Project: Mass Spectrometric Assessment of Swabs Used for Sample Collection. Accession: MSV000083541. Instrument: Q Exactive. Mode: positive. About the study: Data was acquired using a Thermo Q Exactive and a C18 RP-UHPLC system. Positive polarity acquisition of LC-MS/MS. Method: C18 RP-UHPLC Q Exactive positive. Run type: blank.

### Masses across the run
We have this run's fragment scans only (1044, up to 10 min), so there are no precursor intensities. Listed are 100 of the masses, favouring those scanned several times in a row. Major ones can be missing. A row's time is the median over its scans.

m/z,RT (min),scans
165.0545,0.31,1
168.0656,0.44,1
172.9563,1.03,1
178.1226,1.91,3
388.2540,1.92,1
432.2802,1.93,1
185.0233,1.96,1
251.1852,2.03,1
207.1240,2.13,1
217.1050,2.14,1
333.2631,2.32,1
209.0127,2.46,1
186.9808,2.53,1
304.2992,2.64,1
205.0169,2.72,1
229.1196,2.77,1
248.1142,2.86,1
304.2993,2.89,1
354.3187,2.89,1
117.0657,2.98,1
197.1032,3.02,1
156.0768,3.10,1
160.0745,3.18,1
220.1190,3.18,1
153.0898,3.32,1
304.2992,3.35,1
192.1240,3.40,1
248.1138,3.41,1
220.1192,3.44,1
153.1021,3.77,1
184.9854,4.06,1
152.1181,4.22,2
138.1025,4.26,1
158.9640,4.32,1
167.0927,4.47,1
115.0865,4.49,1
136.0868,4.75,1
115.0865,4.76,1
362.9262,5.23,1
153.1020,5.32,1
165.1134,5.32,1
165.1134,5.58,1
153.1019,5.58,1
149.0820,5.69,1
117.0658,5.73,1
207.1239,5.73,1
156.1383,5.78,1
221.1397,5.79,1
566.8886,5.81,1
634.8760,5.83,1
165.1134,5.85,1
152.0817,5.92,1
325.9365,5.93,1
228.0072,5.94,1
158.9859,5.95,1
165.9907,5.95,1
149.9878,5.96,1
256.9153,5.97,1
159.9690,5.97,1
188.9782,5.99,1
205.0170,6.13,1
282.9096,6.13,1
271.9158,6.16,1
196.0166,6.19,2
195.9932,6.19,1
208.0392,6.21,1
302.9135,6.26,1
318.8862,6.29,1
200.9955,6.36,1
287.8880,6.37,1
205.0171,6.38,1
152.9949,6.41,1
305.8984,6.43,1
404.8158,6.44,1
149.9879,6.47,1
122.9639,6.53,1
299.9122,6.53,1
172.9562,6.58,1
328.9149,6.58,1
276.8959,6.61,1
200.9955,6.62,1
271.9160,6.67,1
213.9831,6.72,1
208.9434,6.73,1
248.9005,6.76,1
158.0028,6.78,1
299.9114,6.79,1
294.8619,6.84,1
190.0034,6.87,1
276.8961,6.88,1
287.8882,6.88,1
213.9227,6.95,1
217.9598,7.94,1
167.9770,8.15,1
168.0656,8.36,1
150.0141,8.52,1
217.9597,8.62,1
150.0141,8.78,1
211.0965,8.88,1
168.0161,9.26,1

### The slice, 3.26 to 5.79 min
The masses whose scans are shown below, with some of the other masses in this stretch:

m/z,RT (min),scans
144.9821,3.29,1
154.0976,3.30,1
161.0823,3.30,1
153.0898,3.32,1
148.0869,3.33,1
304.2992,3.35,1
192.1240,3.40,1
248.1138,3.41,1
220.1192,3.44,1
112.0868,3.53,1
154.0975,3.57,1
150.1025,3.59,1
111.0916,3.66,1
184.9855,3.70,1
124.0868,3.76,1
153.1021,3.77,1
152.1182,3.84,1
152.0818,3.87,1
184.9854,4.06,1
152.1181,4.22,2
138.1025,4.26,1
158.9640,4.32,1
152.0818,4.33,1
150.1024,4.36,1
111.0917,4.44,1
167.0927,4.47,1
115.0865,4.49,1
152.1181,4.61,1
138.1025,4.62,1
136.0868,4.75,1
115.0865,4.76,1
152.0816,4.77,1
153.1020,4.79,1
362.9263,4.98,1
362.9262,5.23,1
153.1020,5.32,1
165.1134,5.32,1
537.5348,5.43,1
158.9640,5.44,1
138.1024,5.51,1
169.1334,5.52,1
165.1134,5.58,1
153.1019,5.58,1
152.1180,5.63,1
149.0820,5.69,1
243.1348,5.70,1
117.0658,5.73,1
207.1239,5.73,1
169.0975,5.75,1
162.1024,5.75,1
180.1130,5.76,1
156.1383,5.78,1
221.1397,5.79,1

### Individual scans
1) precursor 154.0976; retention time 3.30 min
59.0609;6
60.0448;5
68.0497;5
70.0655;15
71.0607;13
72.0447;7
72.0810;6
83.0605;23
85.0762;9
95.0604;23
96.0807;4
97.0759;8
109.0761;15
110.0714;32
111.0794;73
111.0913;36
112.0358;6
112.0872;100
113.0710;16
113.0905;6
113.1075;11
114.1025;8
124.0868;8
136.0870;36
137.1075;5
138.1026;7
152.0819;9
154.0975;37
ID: Likely formula C7H11N3O ([M+H]+, ion C7H12N3O+). Estimated probability 0.79.
Possible structures for C7H11N3O [M+H]+ (probability):
- N-Acetylhistamine, CC(=O)NCCc1c[nH]cn1, p=29%
- none of these, p=71%

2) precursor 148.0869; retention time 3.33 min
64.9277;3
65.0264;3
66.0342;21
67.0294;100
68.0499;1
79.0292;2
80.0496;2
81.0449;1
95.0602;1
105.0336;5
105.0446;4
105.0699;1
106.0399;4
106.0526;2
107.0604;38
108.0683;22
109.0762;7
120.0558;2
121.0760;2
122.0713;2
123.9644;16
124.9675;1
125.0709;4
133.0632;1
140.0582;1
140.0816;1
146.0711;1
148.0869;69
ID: Ion formula C8H10N3+; adduct and structure open. Estimated probability 1.00.

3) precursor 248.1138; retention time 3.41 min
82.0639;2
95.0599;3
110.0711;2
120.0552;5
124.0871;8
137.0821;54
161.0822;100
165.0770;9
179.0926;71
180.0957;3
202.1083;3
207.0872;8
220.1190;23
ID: Ion formula probably C11H14N5O2+. Estimated probability 0.61.

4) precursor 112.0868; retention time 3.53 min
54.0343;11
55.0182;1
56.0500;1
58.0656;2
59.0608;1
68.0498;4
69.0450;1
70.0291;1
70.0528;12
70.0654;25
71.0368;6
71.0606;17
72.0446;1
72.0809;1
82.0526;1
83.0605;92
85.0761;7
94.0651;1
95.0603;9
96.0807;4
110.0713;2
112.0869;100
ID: Ion formula C5H10N3+; adduct and structure open. Estimated probability 1.00.

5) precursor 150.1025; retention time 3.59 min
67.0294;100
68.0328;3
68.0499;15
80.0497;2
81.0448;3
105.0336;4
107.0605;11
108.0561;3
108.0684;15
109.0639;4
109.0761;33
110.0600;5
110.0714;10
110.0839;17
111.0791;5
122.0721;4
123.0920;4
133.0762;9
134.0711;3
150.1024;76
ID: Ion formula C8H12N3+; adduct and structure open. Estimated probability 1.00.

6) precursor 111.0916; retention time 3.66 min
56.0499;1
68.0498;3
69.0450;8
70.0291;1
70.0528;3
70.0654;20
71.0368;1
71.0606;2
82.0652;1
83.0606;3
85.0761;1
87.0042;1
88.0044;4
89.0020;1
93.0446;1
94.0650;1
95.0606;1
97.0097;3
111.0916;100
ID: Ion formula C6H11N2+; adduct and structure open. Estimated probability 1.00.

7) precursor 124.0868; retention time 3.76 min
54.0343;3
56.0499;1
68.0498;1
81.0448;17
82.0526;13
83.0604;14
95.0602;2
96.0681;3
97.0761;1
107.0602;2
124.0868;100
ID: Ion formula C6H10N3+; adduct and structure open. Estimated probability 1.00.

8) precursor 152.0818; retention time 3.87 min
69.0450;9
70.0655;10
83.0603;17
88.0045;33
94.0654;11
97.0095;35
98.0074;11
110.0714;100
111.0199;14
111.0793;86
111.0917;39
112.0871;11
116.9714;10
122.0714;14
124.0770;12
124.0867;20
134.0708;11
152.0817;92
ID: Assigned ions: 124.0867 C6H10N3+, 110.0714 C5H8N3+, 83.0603 C4H7N2+. Ion formula C7H10N3O+; adduct and structure open. Estimated probability 0.98.

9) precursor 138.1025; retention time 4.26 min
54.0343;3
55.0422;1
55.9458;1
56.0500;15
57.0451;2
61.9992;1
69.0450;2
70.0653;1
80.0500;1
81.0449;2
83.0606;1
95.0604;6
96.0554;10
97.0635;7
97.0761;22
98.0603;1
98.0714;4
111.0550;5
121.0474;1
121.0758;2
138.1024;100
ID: Assigned product ions: 97.0761 C5H9N2+, 56.0500 C3H6N+. Ion formula C7H12N3+; adduct and structure open. Estimated probability 1.00.

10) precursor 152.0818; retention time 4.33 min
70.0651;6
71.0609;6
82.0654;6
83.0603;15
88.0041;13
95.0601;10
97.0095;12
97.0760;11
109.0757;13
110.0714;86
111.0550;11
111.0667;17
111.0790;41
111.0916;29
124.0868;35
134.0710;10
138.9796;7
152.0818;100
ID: Ion formula C7H10N3O+; adduct and structure open. Estimated probability 0.98.

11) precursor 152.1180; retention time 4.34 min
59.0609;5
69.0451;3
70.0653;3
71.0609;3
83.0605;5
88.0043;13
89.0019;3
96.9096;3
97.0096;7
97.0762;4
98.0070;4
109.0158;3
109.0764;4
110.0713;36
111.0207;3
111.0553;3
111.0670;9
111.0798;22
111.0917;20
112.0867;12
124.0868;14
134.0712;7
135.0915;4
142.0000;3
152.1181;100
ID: Assigned ions: 124.0868 C6H10N3+, 112.0867 C5H10N3+, 111.0917 C6H11N2+, 110.0713 C5H8N3+, 83.0605 C4H7N2+, 59.0609 C2H7N2+. Ion formula C8H14N3+; adduct and structure open. Estimated probability 0.99.

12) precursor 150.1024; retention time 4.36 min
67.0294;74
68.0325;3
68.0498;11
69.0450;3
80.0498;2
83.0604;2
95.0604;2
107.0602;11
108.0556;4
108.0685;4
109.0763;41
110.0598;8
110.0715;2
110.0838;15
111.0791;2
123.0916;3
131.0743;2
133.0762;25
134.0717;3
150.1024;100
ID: Ion formula C8H12N3+; adduct and structure open. Estimated probability 1.00.

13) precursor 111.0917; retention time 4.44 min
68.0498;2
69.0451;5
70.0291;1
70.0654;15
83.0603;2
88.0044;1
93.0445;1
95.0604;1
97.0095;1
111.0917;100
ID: Ion formula C6H11N2+; adduct and structure open. Estimated probability 1.00.

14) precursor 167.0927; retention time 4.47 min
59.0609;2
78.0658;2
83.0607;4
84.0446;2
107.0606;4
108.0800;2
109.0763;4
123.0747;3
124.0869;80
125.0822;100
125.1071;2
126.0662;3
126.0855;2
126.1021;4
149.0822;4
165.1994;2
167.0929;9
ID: Ion formula C7H11N4O+; adduct and structure open. Estimated probability 0.97.

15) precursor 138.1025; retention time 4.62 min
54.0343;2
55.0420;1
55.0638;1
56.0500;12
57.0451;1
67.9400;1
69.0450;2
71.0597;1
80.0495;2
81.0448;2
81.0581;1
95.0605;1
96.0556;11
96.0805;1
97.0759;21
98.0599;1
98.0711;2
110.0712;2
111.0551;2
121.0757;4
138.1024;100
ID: Ion formula C7H12N3+; adduct and structure open. Estimated probability 1.00.

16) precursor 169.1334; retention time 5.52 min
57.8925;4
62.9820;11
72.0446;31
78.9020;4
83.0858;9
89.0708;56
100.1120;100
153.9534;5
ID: Assigned product ions: 100.1120 C6H14N+, 89.0708 C3H9N2O+, 72.0446 C3H6NO+. Ion formula C9H17N2O+; adduct and structure open. Estimated probability 0.90.

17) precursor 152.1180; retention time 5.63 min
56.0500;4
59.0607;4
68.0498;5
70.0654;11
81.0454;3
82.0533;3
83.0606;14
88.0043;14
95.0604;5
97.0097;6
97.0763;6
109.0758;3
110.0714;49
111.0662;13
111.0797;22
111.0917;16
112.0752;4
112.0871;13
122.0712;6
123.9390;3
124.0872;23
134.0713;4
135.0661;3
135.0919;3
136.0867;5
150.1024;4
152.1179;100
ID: Ion formula C8H14N3+; adduct and structure open. Estimated probability 0.99.

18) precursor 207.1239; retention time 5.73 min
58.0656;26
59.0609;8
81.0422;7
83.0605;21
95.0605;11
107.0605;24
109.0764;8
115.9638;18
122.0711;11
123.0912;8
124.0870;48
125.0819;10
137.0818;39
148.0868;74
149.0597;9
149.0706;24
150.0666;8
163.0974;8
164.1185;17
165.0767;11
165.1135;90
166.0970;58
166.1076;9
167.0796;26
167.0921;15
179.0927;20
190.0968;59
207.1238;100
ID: Fragments: 190.0968 C10H12N3O+, 166.0970 C8H12N3O+, 165.1135 C8H13N4+, 148.0868 C8H10N3+. Ion formula C10H15N4O+; adduct and structure open. Estimated probability 1.00.

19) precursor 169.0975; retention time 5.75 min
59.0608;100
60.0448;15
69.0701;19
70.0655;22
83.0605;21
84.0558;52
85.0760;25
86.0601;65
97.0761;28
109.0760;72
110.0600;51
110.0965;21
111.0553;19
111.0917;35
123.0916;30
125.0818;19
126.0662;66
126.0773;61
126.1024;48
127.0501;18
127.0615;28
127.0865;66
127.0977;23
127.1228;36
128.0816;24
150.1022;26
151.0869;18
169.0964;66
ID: Ion formula C8H13N2O2+; adduct and structure open. Estimated probability 0.99.

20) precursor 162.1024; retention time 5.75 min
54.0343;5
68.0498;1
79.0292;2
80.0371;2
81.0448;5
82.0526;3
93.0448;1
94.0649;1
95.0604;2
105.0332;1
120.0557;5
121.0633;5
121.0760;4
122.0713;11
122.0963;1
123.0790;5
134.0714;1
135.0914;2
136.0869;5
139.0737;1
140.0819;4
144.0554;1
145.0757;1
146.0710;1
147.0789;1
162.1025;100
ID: Fragment formulas: 122.0713 C6H8N3+, 81.0448 C4H5N2+, 54.0343 C3H4N+. Ion formula C9H12N3+; adduct and structure open. Estimated probability 0.99.

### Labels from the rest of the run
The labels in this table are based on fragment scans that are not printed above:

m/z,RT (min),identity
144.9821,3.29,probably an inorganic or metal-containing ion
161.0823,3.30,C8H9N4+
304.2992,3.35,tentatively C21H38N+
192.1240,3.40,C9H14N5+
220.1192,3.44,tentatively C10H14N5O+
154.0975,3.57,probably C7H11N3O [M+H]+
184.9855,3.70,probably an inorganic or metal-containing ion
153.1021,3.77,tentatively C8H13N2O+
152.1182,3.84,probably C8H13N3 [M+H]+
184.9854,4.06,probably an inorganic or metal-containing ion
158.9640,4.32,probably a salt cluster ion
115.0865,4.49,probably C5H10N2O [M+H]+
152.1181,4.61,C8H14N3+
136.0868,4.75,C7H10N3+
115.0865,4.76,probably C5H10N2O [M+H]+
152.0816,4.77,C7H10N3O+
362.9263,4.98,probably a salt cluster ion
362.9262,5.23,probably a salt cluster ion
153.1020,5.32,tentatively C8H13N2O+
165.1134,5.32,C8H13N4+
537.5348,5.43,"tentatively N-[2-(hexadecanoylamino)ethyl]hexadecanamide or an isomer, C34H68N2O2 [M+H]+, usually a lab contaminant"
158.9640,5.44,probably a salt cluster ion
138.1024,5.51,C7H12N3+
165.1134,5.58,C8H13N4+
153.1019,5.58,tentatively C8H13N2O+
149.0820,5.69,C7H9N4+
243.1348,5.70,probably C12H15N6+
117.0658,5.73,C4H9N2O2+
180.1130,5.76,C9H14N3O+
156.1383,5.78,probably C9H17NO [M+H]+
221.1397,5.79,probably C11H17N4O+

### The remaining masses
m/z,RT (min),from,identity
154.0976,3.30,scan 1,probably C7H11N3O [M+H]+
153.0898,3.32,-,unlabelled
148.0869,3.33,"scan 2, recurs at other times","C8H10N3+ (perhaps background, or a peak's tail)"
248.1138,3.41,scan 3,tentatively C11H14N5O2+
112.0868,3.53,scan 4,C5H10N3+
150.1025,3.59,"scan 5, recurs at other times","C8H12N3+ (perhaps background, or a peak's tail)"
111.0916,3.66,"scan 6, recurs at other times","C6H11N2+ (perhaps background, or a peak's tail)"
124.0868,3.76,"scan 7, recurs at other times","C6H10N3+ (perhaps background, or a peak's tail)"
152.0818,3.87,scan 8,C7H10N3O+
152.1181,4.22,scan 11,C8H14N3+
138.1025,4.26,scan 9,C7H12N3+
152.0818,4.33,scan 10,C7H10N3O+
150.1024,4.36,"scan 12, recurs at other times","C8H12N3+ (perhaps background, or a peak's tail)"
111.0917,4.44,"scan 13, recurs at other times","C6H11N2+ (perhaps background, or a peak's tail)"
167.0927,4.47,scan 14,C7H11N4O+
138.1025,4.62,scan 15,C7H12N3+
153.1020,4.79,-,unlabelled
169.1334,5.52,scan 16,C9H17N2O+
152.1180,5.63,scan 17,C8H14N3+
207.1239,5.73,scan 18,C10H15N4O+
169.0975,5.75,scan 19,C8H13N2O2+
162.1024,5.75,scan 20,C9H12N3+